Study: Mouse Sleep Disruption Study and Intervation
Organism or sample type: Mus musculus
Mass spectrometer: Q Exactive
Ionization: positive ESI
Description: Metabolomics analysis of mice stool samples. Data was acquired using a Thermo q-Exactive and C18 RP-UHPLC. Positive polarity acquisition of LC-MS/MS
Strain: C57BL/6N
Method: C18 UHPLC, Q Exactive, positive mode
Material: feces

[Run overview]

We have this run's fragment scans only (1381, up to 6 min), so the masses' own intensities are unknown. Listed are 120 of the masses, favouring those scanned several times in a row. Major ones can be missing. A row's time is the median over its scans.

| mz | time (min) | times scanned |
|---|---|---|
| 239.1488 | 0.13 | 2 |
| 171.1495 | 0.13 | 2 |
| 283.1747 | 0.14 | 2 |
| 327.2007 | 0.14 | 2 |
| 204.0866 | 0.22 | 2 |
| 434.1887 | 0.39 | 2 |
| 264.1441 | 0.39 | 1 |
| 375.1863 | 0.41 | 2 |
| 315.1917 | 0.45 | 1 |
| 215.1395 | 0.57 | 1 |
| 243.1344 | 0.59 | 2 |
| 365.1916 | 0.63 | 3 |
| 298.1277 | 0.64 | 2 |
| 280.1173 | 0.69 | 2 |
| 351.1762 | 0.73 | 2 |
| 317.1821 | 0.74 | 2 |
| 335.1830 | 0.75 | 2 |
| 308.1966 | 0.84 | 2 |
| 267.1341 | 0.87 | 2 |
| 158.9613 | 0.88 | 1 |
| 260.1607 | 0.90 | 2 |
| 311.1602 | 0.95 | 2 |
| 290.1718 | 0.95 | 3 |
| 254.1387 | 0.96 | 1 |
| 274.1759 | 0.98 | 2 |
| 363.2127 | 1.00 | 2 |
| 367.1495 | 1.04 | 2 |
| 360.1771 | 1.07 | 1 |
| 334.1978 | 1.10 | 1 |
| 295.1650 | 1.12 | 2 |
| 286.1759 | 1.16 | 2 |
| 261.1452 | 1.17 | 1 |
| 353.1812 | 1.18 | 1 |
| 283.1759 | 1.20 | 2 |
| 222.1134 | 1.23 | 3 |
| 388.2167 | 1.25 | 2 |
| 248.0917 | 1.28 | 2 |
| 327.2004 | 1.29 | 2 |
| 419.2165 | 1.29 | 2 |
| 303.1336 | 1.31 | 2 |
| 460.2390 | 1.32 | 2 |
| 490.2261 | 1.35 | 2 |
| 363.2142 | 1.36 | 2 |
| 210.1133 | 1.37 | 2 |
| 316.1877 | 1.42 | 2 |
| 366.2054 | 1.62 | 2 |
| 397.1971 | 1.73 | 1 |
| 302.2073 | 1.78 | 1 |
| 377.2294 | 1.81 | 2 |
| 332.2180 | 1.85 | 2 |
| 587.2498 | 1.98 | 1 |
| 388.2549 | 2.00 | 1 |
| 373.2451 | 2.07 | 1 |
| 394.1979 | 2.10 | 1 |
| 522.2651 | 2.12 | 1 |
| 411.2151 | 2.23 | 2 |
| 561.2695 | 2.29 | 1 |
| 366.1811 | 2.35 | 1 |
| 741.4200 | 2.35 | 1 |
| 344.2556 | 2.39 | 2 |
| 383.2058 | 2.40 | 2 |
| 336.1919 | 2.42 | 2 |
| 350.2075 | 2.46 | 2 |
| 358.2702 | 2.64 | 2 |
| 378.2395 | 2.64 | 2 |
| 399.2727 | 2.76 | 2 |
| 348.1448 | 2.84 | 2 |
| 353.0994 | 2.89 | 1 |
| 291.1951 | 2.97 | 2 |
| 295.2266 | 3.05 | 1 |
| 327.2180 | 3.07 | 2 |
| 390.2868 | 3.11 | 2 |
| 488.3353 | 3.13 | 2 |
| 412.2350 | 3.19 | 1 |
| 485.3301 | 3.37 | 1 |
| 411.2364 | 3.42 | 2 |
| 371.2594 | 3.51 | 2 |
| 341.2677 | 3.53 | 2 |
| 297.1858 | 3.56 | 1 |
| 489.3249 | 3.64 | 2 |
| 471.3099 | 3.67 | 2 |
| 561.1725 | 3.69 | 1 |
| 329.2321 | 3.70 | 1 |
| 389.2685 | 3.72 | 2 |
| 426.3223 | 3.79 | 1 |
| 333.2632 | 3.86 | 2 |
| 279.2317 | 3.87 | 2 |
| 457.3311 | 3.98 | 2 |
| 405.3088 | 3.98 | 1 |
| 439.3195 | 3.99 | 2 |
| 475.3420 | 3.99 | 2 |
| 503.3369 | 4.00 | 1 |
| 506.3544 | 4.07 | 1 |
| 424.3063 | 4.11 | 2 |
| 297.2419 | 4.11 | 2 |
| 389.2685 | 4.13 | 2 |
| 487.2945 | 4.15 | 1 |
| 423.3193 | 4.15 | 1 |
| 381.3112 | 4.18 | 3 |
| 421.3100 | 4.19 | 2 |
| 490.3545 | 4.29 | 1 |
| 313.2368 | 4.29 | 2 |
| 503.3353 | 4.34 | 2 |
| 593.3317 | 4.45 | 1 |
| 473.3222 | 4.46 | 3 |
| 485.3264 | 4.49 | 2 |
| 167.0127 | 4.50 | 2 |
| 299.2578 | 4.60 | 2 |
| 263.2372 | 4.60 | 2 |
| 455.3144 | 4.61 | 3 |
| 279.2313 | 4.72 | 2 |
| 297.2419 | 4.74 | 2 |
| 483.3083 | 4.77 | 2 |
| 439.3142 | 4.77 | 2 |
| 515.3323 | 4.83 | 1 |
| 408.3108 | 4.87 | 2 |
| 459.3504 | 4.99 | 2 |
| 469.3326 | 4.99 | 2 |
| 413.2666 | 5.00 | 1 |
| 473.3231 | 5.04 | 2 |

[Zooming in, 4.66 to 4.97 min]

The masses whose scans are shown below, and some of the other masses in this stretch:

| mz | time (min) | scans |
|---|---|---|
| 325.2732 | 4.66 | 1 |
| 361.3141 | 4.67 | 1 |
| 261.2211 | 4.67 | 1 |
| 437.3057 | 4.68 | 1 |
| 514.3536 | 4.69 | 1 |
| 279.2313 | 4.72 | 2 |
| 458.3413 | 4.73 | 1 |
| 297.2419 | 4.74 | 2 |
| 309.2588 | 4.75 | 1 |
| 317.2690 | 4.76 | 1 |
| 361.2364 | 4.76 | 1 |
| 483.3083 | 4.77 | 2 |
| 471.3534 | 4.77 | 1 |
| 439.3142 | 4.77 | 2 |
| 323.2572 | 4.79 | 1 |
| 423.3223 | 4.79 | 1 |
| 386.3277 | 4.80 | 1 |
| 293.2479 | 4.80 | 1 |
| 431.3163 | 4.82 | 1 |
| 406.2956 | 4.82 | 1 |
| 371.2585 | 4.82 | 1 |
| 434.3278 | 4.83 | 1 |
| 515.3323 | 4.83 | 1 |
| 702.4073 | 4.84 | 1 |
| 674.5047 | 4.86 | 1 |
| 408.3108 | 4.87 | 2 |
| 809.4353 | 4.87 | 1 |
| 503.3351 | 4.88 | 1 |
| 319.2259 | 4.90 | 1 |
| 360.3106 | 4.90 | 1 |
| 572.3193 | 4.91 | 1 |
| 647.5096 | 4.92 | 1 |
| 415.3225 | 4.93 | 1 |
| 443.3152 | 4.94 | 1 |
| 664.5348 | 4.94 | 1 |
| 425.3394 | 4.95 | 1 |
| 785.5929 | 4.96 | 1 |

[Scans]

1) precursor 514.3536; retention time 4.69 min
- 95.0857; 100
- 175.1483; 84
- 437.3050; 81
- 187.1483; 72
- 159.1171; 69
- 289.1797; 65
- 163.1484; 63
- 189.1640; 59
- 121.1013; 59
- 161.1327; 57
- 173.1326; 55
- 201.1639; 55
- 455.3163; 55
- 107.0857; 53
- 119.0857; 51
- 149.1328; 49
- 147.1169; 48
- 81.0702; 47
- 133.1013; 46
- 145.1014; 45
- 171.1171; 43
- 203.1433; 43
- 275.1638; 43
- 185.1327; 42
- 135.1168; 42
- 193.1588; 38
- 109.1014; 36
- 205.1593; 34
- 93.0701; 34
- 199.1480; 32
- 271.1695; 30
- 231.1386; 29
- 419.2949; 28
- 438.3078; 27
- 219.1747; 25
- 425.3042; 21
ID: Best ion formula, uncertain: C28H52NO5S+. This scan alone may not settle the call.
Annotated peaks: m/z 275.1638 C17H23O3+ | m/z 271.1695 C18H23O2+ | m/z 231.1386 C15H19O2+ | m/z 219.1747 C15H23O+ | m/z 205.1593 C14H21O+ | m/z 203.1433 C14H19O+ | m/z 201.1639 C15H21+ | m/z 199.1480 C15H19+ | m/z 193.1588 C13H21O+ | m/z 189.1640 C14H21+ | m/z 187.1483 C14H19+ | m/z 185.1327 C14H17+ | m/z 175.1483 C13H19+ | m/z 173.1326 C13H17+ | m/z 171.1171 C13H15+ | m/z 163.1484 C12H19+ | m/z 161.1327 C12H17+ | m/z 159.1171 C12H15+ | m/z 149.1328 C11H17+ | m/z 147.1169 C11H15+ | m/z 145.1014 C11H13+ | m/z 135.1168 C10H15+ | m/z 133.1013 C10H13+ | m/z 121.1013 C9H13+ | m/z 119.0857 C9H11+ | m/z 109.1014 C8H13+ | m/z 107.0857 C8H11+ | m/z 95.0857 C7H11+ | m/z 93.0701 C7H9+ | m/z 81.0702 C6H9+

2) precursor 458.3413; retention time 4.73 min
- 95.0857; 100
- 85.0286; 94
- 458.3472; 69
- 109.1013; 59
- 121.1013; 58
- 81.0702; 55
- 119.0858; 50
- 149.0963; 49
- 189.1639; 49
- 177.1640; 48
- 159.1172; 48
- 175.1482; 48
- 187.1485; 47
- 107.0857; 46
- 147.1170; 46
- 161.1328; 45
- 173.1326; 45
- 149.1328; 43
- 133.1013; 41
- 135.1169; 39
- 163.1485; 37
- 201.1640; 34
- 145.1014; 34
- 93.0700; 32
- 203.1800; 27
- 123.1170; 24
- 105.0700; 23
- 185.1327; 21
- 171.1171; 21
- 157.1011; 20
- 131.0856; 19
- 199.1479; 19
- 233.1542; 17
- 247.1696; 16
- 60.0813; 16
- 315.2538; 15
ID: Small ions: 173.1326 C13H17+, 171.1171 C13H15+, 163.1485 C12H19+, 161.1328 C12H17+, 159.1172 C12H15+, 157.1011 C12H13+, 149.1328 C11H17+, 147.1170 C11H15+, 145.1014 C11H13+, 135.1169 C10H15+, 133.1013 C10H13+, 131.0856 C10H11+, 123.1170 C9H15+, 121.1013 C9H13+, 119.0858 C9H11+, 109.1013 C8H13+, 107.0857 C8H11+, 105.0700 C8H9+, 95.0857 C7H11+, 93.0700 C7H9+, 85.0286 C4H5O2+, 81.0702 C6H9+, 60.0813 C3H10N+. Possible markers: 85.0286 (the acylcarnitine marker). Candidate ion formulas, none certain: C25H49NO4P+, score 0.18. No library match.

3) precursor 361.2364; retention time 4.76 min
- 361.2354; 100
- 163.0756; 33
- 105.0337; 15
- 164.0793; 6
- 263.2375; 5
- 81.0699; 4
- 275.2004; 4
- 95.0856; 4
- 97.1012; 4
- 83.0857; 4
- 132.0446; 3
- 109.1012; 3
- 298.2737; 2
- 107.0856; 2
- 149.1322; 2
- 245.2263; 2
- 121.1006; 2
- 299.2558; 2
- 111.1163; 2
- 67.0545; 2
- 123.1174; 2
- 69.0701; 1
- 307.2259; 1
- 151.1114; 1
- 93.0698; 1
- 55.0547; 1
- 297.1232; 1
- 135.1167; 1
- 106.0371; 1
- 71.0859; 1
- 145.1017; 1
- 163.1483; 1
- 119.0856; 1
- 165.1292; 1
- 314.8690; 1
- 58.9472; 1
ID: Best ion formula, uncertain: C22H33O4+.
Annotated peaks: m/z 361.2354 C22H33O4+ precursor | m/z 307.2259 C19H31O3+ (loss of C3H2O) | m/z 275.2004 C18H27O2+ (loss of C4H6O2) | m/z 263.2375 C18H31O+ (loss of C4H2O3) | m/z 245.2263 C18H29+ | m/z 163.0756 C10H11O2+ | m/z 151.1114 C10H15O+ | m/z 149.1322 C11H17+ | m/z 123.1174 C9H15+ | m/z 121.1006 C9H13+ | m/z 111.1163 C8H15+ | m/z 109.1012 C8H13+ | m/z 107.0856 C8H11+ | m/z 105.0337 C7H5O+ | m/z 97.1012 C7H13+ | m/z 95.0856 C7H11+ | m/z 83.0857 C6H11+ | m/z 81.0699 C6H9+ | m/z 69.0701 C5H9+ | m/z 67.0545 C5H7+

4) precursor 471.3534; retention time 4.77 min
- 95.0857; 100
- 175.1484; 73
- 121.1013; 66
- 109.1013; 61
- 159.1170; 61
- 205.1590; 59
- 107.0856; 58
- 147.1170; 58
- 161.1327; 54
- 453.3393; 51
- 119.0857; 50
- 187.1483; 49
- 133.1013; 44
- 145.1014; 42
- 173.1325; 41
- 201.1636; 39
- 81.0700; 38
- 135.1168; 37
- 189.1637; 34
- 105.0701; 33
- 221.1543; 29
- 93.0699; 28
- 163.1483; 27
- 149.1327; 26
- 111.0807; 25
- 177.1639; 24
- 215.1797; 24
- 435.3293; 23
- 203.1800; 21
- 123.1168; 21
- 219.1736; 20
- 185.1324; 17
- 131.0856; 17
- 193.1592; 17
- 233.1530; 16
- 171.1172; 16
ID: Best ion formula, uncertain: C24H47N4O5+. The call may need more than this one scan.
Annotated peaks: m/z 233.1530 C15H21O2+ | m/z 221.1543 C14H21O2+ | m/z 219.1736 C15H23O+ | m/z 215.1797 C16H23+ | m/z 205.1590 C14H21O+ | m/z 203.1800 C15H23+ | m/z 201.1636 C15H21+ | m/z 193.1592 C13H21O+ | m/z 189.1637 C14H21+ | m/z 187.1483 C14H19+ | m/z 185.1324 C14H17+ | m/z 177.1639 C13H21+ | m/z 175.1484 C13H19+ | m/z 173.1325 C13H17+ | m/z 171.1172 C13H15+ | m/z 163.1483 C12H19+ | m/z 161.1327 C12H17+ | m/z 159.1170 C12H15+ | m/z 149.1327 C11H17+ | m/z 147.1170 C11H15+ | m/z 145.1014 C11H13+ | m/z 135.1168 C10H15+ | m/z 133.1013 C10H13+ | m/z 131.0856 C10H11+ | m/z 123.1168 C9H15+ | m/z 121.1013 C9H13+ | m/z 119.0857 C9H11+ | m/z 111.0807 C7H11O+ | m/z 109.1013 C8H13+ | m/z 107.0856 C8H11+ | m/z 105.0701 C8H9+ | m/z 95.0857 C7H11+ | m/z 93.0699 C7H9+ | m/z 81.0700 C6H9+
Ranked candidates for C24H46N4O5 [M+H]+: NCCCCCCNC(=O)CCCCC(=O)NCCCCCCNC(=O)CCCCC(=O)O 38% | other 62%

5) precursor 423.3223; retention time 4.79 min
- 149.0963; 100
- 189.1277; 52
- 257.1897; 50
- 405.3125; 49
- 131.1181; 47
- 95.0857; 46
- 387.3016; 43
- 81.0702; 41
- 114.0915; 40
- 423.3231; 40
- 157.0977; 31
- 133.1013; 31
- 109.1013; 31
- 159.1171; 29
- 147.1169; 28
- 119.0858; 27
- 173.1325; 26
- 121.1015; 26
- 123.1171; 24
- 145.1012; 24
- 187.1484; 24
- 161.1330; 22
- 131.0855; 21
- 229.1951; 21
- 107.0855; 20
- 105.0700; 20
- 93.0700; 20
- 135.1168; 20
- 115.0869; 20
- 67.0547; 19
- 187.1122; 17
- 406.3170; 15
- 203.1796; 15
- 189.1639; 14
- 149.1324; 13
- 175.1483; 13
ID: Likely formula C24H42N2O4 ([M+H]+, ion C24H43N2O4+). This scan alone may not settle the call.
Annotated peaks: m/z 423.3231 C24H43N2O4+ precursor | m/z 405.3125 C24H41N2O3+ (loss of H2O) | m/z 387.3016 C24H39N2O2+ (loss of 2 H2O) | m/z 229.1951 C17H25+ | m/z 203.1796 C15H23+ | m/z 189.1639 C14H21+ | m/z 189.1277 C13H17O+ | m/z 187.1484 C14H19+ | m/z 187.1122 C13H15O+ | m/z 175.1483 C13H19+ | m/z 173.1325 C13H17+ | m/z 161.1330 C12H17+ | m/z 159.1171 C12H15+ | m/z 157.0977 C7H13N2O2+ | m/z 149.1324 C11H17+ | m/z 149.0963 C10H13O+ | m/z 147.1169 C11H15+ | m/z 145.1012 C11H13+ | m/z 135.1168 C10H15+ | m/z 133.1013 C10H13+ | m/z 131.1181 C6H15N2O+ | m/z 131.0855 C10H11+ | m/z 123.1171 C9H15+ | m/z 121.1015 C9H13+ | m/z 119.0858 C9H11+ | m/z 115.0869 C5H11N2O+ | m/z 114.0915 C6H12NO+ | m/z 109.1013 C8H13+ | m/z 107.0855 C8H11+ | m/z 105.0700 C8H9+ | m/z 95.0857 C7H11+ | m/z 93.0700 C7H9+ | m/z 81.0702 C6H9+ | m/z 67.0547 C5H7+

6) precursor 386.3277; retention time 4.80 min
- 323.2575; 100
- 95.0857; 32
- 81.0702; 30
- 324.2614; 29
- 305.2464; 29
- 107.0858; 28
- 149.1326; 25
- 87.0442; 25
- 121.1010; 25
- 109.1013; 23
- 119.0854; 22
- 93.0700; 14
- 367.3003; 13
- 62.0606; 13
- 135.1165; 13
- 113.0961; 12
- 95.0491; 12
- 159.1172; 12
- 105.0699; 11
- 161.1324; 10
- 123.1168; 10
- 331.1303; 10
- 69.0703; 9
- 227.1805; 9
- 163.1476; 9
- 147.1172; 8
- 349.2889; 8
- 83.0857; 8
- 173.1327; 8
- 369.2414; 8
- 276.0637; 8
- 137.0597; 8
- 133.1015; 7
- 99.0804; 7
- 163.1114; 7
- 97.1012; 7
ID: Candidate ion formulas, none certain: C22H44NO4+, score 0.61. If C22H44NO4+: peaks explained: 323.2575 C20H35O3+, 305.2464 C20H33O2+, 173.1327 C13H17+, 163.1476 C12H19+, 163.1114 C11H15O+, 161.1324 C12H17+, 159.1172 C12H15+, 149.1326 C11H17+, 147.1172 C11H15+, 137.0597 C8H9O2+, 135.1165 C10H15+, 133.1015 C10H13+, 123.1168 C9H15+, 121.1010 C9H13+, 119.0854 C9H11+, 113.0961 C7H13O+, 109.1013 C8H13+, 107.0858 C8H11+, 105.0699 C8H9+, 99.0804 C6H11O+, 97.1012 C7H13+, 95.0857 C7H11+, 95.0491 C6H7O+, 93.0700 C7H9+, 87.0442 C4H7O2+, 83.0857 C6H11+, 81.0702 C6H9+, 69.0703 C5H9+, 62.0606 C2H8NO+. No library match.

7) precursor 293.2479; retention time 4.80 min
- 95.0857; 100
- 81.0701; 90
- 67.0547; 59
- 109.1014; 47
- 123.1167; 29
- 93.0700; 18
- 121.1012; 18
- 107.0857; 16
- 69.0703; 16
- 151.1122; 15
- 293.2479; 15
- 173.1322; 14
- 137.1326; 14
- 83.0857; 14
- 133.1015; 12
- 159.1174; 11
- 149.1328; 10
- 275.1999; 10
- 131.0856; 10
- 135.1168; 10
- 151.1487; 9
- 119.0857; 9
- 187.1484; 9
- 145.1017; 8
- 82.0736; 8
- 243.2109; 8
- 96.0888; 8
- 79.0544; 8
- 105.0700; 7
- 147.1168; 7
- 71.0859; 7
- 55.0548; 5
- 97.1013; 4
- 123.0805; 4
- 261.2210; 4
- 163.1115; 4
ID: A weak lead: FA 18:3 methyl ester, C19H32O2, [M+H]+.
Annotated peaks: m/z 293.2479 C19H33O2+ precursor | m/z 261.2210 C18H29O+ (loss of CH4O) | m/z 243.2109 C18H27+ | m/z 159.1174 C12H15+ | m/z 151.1487 C11H19+ | m/z 151.1122 C10H15O+ | m/z 149.1328 C11H17+ | m/z 147.1168 C11H15+ | m/z 145.1017 C11H13+ | m/z 137.1326 C10H17+ | m/z 135.1168 C10H15+ | m/z 133.1015 C10H13+ | m/z 131.0856 C10H11+ | m/z 123.1167 C9H15+ | m/z 123.0805 C8H11O+ | m/z 121.1012 C9H13+ | m/z 119.0857 C9H11+ | m/z 109.1014 C8H13+ | m/z 107.0857 C8H11+ | m/z 105.0700 C8H9+ | m/z 97.1013 C7H13+ | m/z 95.0857 C7H11+ | m/z 93.0700 C7H9+ | m/z 83.0857 C6H11+ | m/z 81.0701 C6H9+ | m/z 79.0544 C6H7+ | m/z 71.0859 C5H11+ | m/z 69.0703 C5H9+ | m/z 67.0547 C5H7+ | m/z 55.0548 C4H7+

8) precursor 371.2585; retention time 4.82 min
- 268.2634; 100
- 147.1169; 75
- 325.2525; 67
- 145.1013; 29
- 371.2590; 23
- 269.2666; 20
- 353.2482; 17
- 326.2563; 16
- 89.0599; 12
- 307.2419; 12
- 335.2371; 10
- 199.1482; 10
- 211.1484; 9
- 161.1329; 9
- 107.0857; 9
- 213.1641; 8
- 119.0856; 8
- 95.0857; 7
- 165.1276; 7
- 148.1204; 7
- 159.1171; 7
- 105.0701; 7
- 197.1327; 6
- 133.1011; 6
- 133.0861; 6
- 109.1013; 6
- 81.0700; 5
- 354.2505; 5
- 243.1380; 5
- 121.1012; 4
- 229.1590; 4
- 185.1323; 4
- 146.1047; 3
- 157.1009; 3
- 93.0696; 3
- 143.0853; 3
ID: The ion is C24H35O3+.
Annotated peaks: m/z 371.2590 C24H35O3+ precursor | m/z 353.2482 C24H33O2+ (loss of H2O) | m/z 335.2371 C24H31O+ (loss of 2 H2O) | m/z 325.2525 C23H33O+ (loss of CH2O2) | m/z 307.2419 C23H31+ (loss of CH2O2 + H2O) | m/z 243.1380 C16H19O2+ | m/z 213.1641 C16H21+ | m/z 211.1484 C16H19+ | m/z 199.1482 C15H19+ | m/z 197.1327 C15H17+ | m/z 165.1276 C11H17O+ | m/z 161.1329 C12H17+ | m/z 159.1171 C12H15+ | m/z 147.1169 C11H15+ | m/z 145.1013 C11H13+ | m/z 133.1011 C10H13+ | m/z 121.1012 C9H13+ | m/z 119.0856 C9H11+ | m/z 109.1013 C8H13+ | m/z 107.0857 C8H11+ | m/z 105.0701 C8H9+ | m/z 95.0857 C7H11+ | m/z 81.0700 C6H9+
Ranked candidates for C24H36O4 [M+H-H2O]+: 3,12-Diketocholanic acid, CC(CCC(=O)O)C1CCC2C3CCC4CC(=O)CCC4(C)C3CC(=O)C12C 24% | other 76%

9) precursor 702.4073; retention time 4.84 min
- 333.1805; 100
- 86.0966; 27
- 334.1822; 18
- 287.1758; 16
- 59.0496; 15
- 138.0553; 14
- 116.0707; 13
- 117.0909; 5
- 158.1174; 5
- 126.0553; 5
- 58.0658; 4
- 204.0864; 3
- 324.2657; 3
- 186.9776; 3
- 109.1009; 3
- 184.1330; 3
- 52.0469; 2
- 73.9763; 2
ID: Small ions: 116.0707 C5H10NO2+, 86.0966 C5H12N+, 59.0496 C3H7O+. Possible markers: 86.0966 (leucine or isoleucine immonium). No formula scored well. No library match.

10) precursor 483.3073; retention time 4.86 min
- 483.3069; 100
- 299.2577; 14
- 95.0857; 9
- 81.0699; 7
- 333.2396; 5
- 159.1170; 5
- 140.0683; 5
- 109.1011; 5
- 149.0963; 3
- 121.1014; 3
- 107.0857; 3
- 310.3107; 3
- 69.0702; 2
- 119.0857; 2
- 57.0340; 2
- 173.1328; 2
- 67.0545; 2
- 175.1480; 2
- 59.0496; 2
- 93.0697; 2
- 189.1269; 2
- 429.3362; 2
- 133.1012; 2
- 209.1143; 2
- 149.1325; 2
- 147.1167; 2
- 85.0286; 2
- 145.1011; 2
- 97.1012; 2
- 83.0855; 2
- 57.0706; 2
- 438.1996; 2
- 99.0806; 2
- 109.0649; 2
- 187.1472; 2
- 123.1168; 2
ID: A weak lead: LPG O-17:1, C23H47O8P, [M+H]+. This scan alone may not settle the call.
Annotated peaks: m/z 483.3069 C23H48O8P+ precursor | m/z 299.2577 C18H35O3+ | m/z 189.1269 C13H17O+ | m/z 187.1472 C14H19+ | m/z 175.1480 C13H19+ | m/z 173.1328 C13H17+ | m/z 159.1170 C12H15+ | m/z 149.1325 C11H17+ | m/z 149.0963 C10H13O+ | m/z 147.1167 C11H15+ | m/z 145.1011 C11H13+ | m/z 133.1012 C10H13+ | m/z 123.1168 C9H15+ | m/z 121.1014 C9H13+ | m/z 119.0857 C9H11+ | m/z 109.1011 C8H13+ | m/z 109.0649 C7H9O+ | m/z 107.0857 C8H11+ | m/z 99.0806 C6H11O+ | m/z 97.1012 C7H13+ | m/z 95.0857 C7H11+ | m/z 93.0697 C7H9+ | m/z 85.0286 C4H5O2+ | m/z 83.0855 C6H11+ | m/z 81.0699 C6H9+ | m/z 69.0702 C5H9+ | m/z 67.0545 C5H7+ | m/z 59.0496 C3H7O+ | m/z 57.0706 C4H9+ | m/z 57.0340 C3H5O+

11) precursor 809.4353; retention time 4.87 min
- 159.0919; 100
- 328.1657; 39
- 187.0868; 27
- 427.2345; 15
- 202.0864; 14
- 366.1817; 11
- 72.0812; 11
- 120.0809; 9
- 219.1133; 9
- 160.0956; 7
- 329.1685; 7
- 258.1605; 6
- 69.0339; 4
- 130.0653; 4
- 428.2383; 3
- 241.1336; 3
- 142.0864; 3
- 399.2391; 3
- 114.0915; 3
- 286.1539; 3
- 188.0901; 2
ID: Best ion formula, uncertain: C44H57N8O7+.
Annotated peaks: m/z 366.1817 C21H24N3O3+ | m/z 328.1657 C18H22N3O3+ | m/z 258.1605 C15H20N3O+ | m/z 219.1133 C12H15N2O2+ | m/z 202.0864 C12H12NO2+ | m/z 187.0868 C11H11N2O+ | m/z 159.0919 C10H11N2+ | m/z 72.0812 C4H10N+

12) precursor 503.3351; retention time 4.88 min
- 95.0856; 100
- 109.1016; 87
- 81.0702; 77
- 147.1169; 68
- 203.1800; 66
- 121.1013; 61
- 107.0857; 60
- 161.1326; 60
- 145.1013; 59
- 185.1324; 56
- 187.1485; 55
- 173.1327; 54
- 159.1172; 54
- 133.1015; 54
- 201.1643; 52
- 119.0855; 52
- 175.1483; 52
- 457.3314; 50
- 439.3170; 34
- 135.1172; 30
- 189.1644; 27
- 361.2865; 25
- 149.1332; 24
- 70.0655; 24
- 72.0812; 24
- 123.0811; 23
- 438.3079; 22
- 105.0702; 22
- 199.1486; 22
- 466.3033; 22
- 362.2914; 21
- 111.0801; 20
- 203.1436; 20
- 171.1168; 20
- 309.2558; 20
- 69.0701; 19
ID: Mass differences fit CH2O2 to 457.3314. Small ions: 173.1327 C13H17+, 171.1168 C13H15+, 161.1326 C12H17+, 159.1172 C12H15+, 149.1332 C11H17+, 147.1169 C11H15+, 145.1013 C11H13+, 135.1172 C10H15+, 133.1015 C10H13+, 123.0811 C8H11O+, 121.1013 C9H13+, 119.0855 C9H11+, 109.1016 C8H13+, 107.0857 C8H11+, 105.0702 C8H9+, 95.0856 C7H11+, 81.0702 C6H9+, 72.0812 C4H10N+, 70.0655 C4H8N+, 69.0701 C5H9+. Possible markers: 70.0655 (proline immonium). No formula scored well. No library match.

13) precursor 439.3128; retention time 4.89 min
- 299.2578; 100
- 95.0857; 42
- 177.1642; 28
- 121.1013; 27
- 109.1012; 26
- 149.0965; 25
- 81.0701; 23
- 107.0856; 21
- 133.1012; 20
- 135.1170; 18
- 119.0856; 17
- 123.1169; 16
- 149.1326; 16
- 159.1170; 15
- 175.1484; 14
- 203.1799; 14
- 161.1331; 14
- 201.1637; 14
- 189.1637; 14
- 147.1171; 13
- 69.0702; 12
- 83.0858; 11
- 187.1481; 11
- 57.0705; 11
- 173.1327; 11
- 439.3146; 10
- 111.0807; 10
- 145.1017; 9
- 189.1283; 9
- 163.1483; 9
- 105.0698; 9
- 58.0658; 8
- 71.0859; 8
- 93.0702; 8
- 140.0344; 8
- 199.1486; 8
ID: Small ions: 173.1327 C13H17+, 163.1483 C12H19+, 161.1331 C12H17+, 159.1170 C12H15+, 149.1326 C11H17+, 147.1171 C11H15+, 145.1017 C11H13+, 140.0344 C6H6NO3+, 135.1170 C10H15+, 133.1012 C10H13+, 123.1169 C9H15+, 121.1013 C9H13+, 119.0856 C9H11+, 109.1012 C8H13+, 107.0856 C8H11+, 105.0698 C8H9+, 95.0857 C7H11+, 93.0702 C7H9+, 83.0858 C6H11+, 81.0701 C6H9+, 71.0859 C5H11+, 69.0702 C5H9+, 58.0658 C3H8N+, 57.0705 C4H9+. No formula scored well. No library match.

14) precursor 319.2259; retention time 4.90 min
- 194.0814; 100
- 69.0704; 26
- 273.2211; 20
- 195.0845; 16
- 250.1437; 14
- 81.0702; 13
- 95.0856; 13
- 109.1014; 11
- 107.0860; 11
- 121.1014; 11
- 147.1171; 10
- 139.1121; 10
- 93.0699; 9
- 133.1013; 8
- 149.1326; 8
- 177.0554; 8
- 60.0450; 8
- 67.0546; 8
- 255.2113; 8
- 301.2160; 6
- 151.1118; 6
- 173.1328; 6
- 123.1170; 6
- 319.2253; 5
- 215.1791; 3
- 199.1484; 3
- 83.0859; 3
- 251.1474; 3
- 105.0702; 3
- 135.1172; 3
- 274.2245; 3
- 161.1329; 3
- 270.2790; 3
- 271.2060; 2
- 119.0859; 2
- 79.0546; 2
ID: Likely formula C20H30O3 ([M+H]+, ion C20H31O3+).

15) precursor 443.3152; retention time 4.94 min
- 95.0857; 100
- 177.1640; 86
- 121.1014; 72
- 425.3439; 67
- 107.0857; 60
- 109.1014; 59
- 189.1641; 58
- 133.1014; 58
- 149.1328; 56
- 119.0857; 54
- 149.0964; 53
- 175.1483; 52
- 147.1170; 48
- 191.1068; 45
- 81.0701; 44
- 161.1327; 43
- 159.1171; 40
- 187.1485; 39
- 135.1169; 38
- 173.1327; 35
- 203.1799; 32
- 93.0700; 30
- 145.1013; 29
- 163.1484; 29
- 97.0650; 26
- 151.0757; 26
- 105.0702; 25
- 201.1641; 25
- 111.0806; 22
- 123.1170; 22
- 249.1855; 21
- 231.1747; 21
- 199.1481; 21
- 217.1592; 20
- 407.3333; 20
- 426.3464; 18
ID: Likely formula C28H42O4 ([M+H]+, ion C28H43O4+).
Annotated peaks: m/z 249.1855 C16H25O2+ | m/z 231.1747 C16H23O+ | m/z 217.1592 C15H21O+ | m/z 203.1799 C15H23+ | m/z 201.1641 C15H21+ | m/z 199.1481 C15H19+ | m/z 191.1068 C12H15O2+ | m/z 189.1641 C14H21+ | m/z 187.1485 C14H19+ | m/z 177.1640 C13H21+ | m/z 175.1483 C13H19+ | m/z 173.1327 C13H17+ | m/z 163.1484 C12H19+ | m/z 161.1327 C12H17+ | m/z 159.1171 C12H15+ | m/z 151.0757 C9H11O2+ | m/z 149.1328 C11H17+ | m/z 149.0964 C10H13O+ | m/z 147.1170 C11H15+ | m/z 145.1013 C11H13+ | m/z 135.1169 C10H15+ | m/z 133.1014 C10H13+ | m/z 123.1170 C9H15+ | m/z 121.1014 C9H13+ | m/z 119.0857 C9H11+ | m/z 111.0806 C7H11O+ | m/z 109.1014 C8H13+ | m/z 107.0857 C8H11+ | m/z 105.0702 C8H9+ | m/z 97.0650 C6H9O+ | m/z 95.0857 C7H11+ | m/z 93.0700 C7H9+ | m/z 81.0701 C6H9+
Ranked candidates for C28H42O4 [M+H]+: Triptocalline A, CC1=C2CCC3C(C)(CCC4(C)C5CC(C)C(=O)C(O)C5(C)CCC34C)C2CC(O)C1=O 11% | Ilekudinnol B, C=C1C(O)C(O)CC2(C)C1CCC1C3CCC4(C(=O)O)CCC(C)C(C)C4C3=CCC12C 6% | other 83%

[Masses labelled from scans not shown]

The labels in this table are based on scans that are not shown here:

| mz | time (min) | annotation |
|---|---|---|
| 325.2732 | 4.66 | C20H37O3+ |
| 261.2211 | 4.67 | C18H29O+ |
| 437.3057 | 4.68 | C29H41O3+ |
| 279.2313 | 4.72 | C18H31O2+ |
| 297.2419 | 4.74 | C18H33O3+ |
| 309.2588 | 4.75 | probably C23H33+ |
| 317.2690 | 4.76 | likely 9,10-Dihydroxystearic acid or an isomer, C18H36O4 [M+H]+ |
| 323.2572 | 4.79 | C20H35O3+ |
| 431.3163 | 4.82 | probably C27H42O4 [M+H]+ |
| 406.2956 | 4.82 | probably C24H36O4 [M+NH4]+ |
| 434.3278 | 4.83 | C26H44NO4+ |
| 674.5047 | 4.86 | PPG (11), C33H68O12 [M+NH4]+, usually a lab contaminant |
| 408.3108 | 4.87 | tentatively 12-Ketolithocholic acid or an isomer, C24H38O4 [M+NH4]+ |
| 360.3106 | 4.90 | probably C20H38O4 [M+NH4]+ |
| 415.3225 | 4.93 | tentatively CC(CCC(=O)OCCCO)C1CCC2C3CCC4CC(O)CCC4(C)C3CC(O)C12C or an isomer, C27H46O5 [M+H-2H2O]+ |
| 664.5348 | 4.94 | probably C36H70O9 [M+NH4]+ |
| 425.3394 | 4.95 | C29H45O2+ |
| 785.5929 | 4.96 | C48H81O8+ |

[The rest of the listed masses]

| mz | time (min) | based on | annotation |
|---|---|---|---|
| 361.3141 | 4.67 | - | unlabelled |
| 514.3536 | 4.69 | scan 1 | tentatively C28H52NO5S+ |
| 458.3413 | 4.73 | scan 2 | unlabelled |
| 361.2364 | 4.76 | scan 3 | tentatively C22H33O4+ |
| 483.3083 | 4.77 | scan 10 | tentatively LPG O-17:1, C23H47O8P [M+H]+ |
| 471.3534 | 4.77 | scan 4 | tentatively C24H47N4O5+ |
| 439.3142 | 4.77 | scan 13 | unlabelled |
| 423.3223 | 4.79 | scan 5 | probably C24H42N2O4 [M+H]+ |
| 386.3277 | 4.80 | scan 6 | unlabelled |
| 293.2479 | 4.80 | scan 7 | tentatively FA 18:3 methyl ester, C19H32O2 [M+H]+ |
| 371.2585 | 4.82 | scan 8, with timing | probably [M+H-H2O]+ of the molecule that gives 406.2956 (C24H36O4) |
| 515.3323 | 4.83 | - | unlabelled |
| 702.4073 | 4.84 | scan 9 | unlabelled |
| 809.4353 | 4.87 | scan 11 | tentatively C44H57N8O7+ |
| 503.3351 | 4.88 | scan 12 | unlabelled |
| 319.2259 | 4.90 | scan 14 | probably C20H30O3 [M+H]+ |
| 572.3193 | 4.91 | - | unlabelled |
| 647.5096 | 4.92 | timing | probably [M+H]+ of the molecule that gives 664.5348 (C36H70O9) |
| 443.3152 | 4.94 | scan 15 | probably C28H42O4 [M+H]+ |

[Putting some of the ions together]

- At 4.82 min, 2 masses probably come from one molecule, C24H36O4: 406.2956 [M+NH4]+ and 371.2585 [M+H-H2O]+.
- At 4.94 min, 2 masses probably come from one molecule, C36H70O9: 664.5348 [M+NH4]+ and 647.5096 [M+H]+.